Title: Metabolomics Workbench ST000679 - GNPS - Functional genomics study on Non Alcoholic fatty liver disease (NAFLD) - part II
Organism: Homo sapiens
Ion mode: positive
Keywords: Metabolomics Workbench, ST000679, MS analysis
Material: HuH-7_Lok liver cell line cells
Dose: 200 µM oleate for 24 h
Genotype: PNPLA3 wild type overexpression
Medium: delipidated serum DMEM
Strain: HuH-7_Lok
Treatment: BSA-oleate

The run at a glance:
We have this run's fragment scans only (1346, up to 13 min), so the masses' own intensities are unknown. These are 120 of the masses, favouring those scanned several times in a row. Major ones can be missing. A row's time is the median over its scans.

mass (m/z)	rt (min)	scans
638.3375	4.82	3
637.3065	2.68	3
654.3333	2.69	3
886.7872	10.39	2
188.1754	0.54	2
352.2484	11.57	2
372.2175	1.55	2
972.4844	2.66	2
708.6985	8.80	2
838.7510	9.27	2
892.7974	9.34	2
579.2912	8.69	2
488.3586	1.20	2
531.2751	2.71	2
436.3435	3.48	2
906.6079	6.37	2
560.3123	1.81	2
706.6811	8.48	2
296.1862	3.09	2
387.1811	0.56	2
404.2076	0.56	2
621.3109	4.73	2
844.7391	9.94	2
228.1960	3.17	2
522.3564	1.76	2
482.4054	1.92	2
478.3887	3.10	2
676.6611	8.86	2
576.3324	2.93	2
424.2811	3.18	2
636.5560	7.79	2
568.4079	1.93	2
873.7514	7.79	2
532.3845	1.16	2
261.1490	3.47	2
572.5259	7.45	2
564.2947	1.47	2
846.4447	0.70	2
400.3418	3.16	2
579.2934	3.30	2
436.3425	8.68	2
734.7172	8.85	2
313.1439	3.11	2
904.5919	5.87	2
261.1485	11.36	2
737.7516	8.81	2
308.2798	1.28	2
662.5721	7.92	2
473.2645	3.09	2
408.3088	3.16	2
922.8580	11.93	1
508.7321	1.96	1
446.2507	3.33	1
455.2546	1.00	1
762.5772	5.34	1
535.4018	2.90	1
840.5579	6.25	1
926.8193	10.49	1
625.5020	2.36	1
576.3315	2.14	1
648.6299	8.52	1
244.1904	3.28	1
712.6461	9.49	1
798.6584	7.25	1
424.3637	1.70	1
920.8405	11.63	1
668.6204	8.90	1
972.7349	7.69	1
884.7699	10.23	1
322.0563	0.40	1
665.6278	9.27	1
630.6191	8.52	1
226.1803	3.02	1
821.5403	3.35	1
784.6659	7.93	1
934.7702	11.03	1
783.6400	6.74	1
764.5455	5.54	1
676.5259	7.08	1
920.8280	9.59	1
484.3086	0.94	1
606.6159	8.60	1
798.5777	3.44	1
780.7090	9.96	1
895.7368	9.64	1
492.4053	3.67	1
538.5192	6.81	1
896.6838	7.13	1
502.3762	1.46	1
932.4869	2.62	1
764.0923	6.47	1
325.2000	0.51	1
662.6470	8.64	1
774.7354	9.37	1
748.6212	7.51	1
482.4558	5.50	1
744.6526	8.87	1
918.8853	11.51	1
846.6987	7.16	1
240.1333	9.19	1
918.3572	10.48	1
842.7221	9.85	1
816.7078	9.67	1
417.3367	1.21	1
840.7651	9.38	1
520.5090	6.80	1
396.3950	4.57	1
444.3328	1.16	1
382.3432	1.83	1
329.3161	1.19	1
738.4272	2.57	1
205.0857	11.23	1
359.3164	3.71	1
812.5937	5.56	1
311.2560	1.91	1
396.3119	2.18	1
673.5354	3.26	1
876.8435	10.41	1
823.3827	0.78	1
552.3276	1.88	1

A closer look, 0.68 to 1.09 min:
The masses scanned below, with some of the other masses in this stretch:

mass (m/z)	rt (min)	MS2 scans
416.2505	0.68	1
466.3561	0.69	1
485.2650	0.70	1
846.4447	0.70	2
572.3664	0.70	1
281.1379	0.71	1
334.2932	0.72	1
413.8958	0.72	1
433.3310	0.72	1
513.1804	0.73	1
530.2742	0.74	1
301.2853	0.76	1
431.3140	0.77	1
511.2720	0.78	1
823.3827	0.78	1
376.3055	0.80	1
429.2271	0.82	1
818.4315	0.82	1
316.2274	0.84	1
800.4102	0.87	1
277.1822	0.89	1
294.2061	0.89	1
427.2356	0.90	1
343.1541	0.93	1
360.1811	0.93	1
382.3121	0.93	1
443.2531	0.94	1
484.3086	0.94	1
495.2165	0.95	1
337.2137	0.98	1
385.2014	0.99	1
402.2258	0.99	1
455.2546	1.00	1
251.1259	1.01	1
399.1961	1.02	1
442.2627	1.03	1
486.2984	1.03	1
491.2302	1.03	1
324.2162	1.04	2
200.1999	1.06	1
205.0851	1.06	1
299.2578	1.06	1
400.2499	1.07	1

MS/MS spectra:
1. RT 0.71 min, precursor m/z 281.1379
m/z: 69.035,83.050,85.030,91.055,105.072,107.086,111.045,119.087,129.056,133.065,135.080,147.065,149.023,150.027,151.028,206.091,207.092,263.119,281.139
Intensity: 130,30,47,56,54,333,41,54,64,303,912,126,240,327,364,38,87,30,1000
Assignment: Mass differences fit C6H10O4 to 135.080. By mass alone: 107.086 C8H11+, 91.055 C7H7+.

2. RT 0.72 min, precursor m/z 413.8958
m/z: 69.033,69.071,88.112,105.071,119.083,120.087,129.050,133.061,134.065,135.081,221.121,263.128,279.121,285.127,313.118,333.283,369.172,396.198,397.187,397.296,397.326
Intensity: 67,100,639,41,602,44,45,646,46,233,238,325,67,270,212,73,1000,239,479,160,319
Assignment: By mass alone: 135.081 C9H11O+, 88.112 C5H14N+.

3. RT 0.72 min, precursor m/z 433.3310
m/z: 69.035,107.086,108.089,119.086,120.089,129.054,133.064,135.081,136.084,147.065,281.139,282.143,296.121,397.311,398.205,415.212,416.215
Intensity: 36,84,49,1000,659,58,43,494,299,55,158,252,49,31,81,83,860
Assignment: Tentative composition C27H45O4+. The call may need more than this one scan. Some main peaks are unassigned, so the spectrum may be mixed.

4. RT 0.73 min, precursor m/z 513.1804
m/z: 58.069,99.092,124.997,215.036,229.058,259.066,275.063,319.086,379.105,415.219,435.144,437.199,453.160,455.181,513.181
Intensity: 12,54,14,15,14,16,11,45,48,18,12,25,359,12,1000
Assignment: Mass differences fit C2H4O2 to 453.160. By mass alone: 99.092 C5H11N2+.

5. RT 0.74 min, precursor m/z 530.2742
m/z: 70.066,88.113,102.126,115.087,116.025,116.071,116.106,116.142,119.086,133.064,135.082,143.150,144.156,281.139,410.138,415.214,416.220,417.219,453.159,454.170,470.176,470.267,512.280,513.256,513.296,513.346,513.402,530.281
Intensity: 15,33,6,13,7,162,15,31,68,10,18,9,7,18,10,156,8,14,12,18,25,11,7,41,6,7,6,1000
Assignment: By mass alone: 119.086 C9H11+, 116.142 C7H18N+, 116.071 C5H10NO2+, 115.087 C5H11N2O+, 88.113 C5H14N+.

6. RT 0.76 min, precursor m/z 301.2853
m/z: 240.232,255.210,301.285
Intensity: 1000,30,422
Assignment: Likely lauramidopropyl dimethylamine oxide, CCCCCCCCCCCC(=O)NCCC[N+](C)(C)[O-] or a close isomer (C17H36N2O2, [M+H]+). Likely class: Fatty Acyls.
Fragment ions:
- m/z 240.232 C15H30NO+
- m/z 301.285 C17H37N2O2+ precursor

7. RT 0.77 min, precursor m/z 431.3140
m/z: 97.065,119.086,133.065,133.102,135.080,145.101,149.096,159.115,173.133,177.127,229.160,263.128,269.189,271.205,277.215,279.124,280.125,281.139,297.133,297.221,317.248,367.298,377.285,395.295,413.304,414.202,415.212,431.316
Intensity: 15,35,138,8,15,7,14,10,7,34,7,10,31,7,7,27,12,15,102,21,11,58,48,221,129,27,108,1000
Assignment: [M+H]+ of C27H42O4, probably CC(CCCC(C)C1CCC2C3C(O)CC4=CC(=O)CCC4(C)C3CCC12C)C(=O)O. Likely class: Steroids and steroid derivatives.
Fragment ions:
- m/z 97.065 C6H9O+
- m/z 119.086 C9H11+
- m/z 133.065 C9H9O+
- m/z 135.080 C9H11O+
- m/z 149.096 C10H13O+
- m/z 177.127 C12H17O+
- m/z 263.128 C15H19O4+
- m/z 269.189 C19H25O+
- m/z 297.221 C21H29O+
- m/z 317.248 C21H33O2+ from *C(C)C1CCC2C3C(O)CC4=CC(=O)CCC4(C)C3CCC12C
- m/z 367.298 C26H39O+
- m/z 377.285 C27H37O+
- m/z 395.295 C27H39O2+
- m/z 413.304 C27H41O3+
- m/z 431.316 C27H43O4+ precursor
Structure candidates for C27H42O4 [M+H]+, most likely first:
- CC(CCCC(C)C1CCC2C3C(O)CC4=CC(=O)CCC4(C)C3CCC12C)C(=O)O, p=74%
- CC(CCCC(C)C1(O)CCC2C3CCC4=CC(=O)CCC4(C)C3CCC21C)C(=O)O, p=4%
- none of these, p=22%

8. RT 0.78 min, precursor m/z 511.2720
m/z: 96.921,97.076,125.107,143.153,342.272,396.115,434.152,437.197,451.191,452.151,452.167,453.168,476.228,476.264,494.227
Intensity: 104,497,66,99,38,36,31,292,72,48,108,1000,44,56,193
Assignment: By mass alone: 143.153 C8H19N2+, 125.107 C7H13N2+, 97.076 C5H9N2+.

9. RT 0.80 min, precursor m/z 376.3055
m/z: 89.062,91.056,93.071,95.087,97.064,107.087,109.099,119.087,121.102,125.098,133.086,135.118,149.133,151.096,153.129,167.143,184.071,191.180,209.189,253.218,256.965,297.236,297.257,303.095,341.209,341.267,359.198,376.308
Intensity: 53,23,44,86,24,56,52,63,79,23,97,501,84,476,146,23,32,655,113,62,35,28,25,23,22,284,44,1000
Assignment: Mass differences fit H2O + NH3 to 341.267. By mass alone: 149.133 C11H17+, 133.086 C6H13O3+.

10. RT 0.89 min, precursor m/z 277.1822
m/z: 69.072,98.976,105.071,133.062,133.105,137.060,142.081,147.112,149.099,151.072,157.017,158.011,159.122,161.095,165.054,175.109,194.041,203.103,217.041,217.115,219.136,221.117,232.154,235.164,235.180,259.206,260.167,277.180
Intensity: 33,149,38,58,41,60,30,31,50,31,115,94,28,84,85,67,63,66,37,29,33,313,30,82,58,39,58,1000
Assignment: No annotation.

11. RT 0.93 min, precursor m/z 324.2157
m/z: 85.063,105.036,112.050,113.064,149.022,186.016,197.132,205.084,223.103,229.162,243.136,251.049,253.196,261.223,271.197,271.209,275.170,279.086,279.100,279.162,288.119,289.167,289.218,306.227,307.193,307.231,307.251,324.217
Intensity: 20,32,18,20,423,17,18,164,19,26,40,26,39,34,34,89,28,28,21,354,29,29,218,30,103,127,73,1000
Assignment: Tentative composition C18H30NO4+. This scan alone may not settle the call.

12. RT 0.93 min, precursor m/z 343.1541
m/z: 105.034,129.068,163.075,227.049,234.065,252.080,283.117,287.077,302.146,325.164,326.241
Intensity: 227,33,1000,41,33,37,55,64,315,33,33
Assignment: Tentative composition C20H23O5+. This ion alone may not settle the call.
Fragment ions:
- m/z 105.034 C7H5O+
- m/z 163.075 C10H11O2+

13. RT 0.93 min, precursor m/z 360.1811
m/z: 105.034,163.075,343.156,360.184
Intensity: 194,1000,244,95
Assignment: Tentatively Di(propylene glycol) dibenzoate, CC(COCC(C)OC(=O)c1ccccc1)OC(=O)c1ccccc1 or a related isomer (C20H22O5, [M+NH4]+).
Fragment ions:
- m/z 105.034 C7H5O+
- m/z 163.075 C10H11O2+
- m/z 360.184 C20H26NO5+ precursor
Structure candidates for C20H22O5 [M+NH4]+, most likely first:
- Di(propylene glycol) dibenzoate, CC(COCC(C)OC(=O)c1ccccc1)OC(=O)c1ccccc1, p=40%
- 3-(3-benzoyloxypropoxy)propyl benzoate, O=C(OCCCOCCCOC(=O)c1ccccc1)c1ccccc1, p=8%
- 2-(2-benzoyloxypropoxy)propyl benzoate, CC(COC(=O)c1ccccc1)OCC(C)OC(=O)c1ccccc1, p=4%
- 2-(1-benzoyloxypropan-2-yloxy)propyl benzoate, CC(COC(=O)c1ccccc1)OC(C)COC(=O)c1ccccc1, p=3%
- none of these, p=45%

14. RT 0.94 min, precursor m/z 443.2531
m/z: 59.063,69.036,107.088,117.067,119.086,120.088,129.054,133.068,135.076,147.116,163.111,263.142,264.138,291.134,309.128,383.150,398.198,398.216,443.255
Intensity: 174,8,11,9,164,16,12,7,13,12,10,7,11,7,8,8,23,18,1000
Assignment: By mass alone: 147.116 C11H15+, 119.086 C9H11+.

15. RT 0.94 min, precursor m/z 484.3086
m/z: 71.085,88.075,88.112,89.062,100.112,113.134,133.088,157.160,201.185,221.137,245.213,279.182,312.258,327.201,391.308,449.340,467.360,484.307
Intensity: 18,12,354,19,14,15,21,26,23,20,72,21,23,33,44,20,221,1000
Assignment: By mass alone: 88.112 C5H14N+, 71.085 C5H11+.

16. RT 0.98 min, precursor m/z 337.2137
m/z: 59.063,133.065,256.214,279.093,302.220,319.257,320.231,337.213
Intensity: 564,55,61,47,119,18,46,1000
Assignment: Tentative composition C18H34KO3+. This ion alone may not settle the call.

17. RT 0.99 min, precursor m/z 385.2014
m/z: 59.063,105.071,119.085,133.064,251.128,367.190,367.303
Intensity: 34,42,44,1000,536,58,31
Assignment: C23H29O5+; most likely C23H28O5 as [M+H]+. No structure assigned.
Fragment ions:
- m/z 119.085 C9H11+
- m/z 133.064 C9H9O+
- m/z 251.128 C14H19O4+
- m/z 367.190 C23H27O4+

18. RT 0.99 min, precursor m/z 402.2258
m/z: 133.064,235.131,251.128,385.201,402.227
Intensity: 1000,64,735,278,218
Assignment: Tentative composition C23H32NO5+.
Fragment ions:
- m/z 133.064 C9H9O+
- m/z 251.128 C14H19O4+
- m/z 385.201 C23H29O5+
- m/z 402.227 C23H32NO5+ precursor

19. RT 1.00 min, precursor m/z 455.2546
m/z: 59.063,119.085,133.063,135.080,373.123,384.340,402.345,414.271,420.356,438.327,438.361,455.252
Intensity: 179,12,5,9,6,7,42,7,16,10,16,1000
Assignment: Tentative composition C26H35N2O5+. This ion alone may not settle the call.

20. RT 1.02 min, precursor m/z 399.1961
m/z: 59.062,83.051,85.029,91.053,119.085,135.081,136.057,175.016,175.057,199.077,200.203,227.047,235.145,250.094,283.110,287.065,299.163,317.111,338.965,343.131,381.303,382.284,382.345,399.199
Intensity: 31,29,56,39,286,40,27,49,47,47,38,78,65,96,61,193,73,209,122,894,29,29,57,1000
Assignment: By mass alone: 119.085 C9H11+, 85.029 C4H5O2+.

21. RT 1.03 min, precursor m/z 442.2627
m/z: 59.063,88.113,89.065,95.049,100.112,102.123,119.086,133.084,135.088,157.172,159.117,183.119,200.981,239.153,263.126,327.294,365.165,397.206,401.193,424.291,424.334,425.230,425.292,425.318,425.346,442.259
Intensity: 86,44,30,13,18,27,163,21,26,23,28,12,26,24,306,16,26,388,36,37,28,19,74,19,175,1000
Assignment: By mass alone: 159.117 C12H15+, 119.086 C9H11+.

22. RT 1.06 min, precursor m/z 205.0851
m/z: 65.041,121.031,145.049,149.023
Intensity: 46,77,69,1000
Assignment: Tentatively Monobutyl phthalate, CCCCOC(=O)c1ccccc1C(=O)O (C12H14O4, [M+H-H2O]+). Likely class: Benzene and substituted derivatives. This scan alone may not settle the call.
Fragment ions:
- m/z 149.023 C8H5O3+
Structure candidates for C12H14O4 [M+H-H2O]+, most likely first:
- Monobutyl phthalate, CCCCOC(=O)c1ccccc1C(=O)O, p=70%
- none of these, p=30%

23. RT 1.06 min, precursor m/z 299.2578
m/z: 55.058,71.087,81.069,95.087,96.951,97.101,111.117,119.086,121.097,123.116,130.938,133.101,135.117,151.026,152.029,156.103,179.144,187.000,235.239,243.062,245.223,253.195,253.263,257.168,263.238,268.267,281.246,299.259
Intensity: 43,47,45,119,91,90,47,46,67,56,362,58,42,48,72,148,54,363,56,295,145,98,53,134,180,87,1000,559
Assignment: Tentative composition C18H35O3+. This scan alone may not settle the call.

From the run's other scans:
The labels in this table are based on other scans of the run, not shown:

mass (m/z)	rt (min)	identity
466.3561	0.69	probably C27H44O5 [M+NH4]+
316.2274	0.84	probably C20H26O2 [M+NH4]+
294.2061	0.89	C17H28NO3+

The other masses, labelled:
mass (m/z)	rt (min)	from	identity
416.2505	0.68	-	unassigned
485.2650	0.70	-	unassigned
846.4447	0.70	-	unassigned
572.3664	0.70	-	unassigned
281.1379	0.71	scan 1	unassigned
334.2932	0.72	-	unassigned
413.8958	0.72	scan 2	unassigned
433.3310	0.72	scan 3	tentatively C27H45O4+ (the spectrum may be mixed)
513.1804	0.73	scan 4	unassigned
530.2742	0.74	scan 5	unassigned
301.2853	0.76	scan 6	likely lauramidopropyl dimethylamine oxide or an isomer, C17H36N2O2 [M+H]+, usually a lab contaminant
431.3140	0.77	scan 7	likely CC(CCCC(C)C1CCC2C3C(O)CC4=CC(=O)CCC4(C)C3CCC12C)C(=O)O, C27H42O4 [M+H]+
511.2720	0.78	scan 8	unassigned
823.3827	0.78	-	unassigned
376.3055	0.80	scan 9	unassigned
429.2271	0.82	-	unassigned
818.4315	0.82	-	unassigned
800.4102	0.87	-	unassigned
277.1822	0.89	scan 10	unassigned
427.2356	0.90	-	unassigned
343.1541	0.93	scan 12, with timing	probably [M+H]+ of the molecule that gives 360.1811 (tentatively Di(propylene glycol) dibenzoate or an isomer), usually a lab contaminant
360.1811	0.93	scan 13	tentatively Di(propylene glycol) dibenzoate or an isomer, C20H22O5 [M+NH4]+, usually a lab contaminant
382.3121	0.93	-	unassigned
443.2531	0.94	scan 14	unassigned
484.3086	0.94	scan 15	unassigned
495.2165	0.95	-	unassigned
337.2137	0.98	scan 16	tentatively C18H34KO3+
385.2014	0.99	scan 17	probably C23H28O5 [M+H]+
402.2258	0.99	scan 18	tentatively C23H32NO5+
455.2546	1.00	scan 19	tentatively C26H35N2O5+
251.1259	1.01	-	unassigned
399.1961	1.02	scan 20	unassigned
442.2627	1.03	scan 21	unassigned
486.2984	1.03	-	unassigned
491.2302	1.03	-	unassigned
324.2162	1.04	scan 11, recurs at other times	tentatively C18H30NO4+ (perhaps background, or a peak's tail)
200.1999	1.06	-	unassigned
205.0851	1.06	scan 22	tentatively Monobutyl phthalate, C12H14O4 [M+H-H2O]+, usually a lab contaminant
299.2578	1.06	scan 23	tentatively C18H35O3+
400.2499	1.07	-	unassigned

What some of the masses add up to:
- At 0.93 min, 2 masses probably come from one molecule, tentatively Di(propylene glycol) dibenzoate or an isomer (C20H22O5), usually a lab contaminant: 360.1811 [M+NH4]+ and 343.1541 [M+H]+.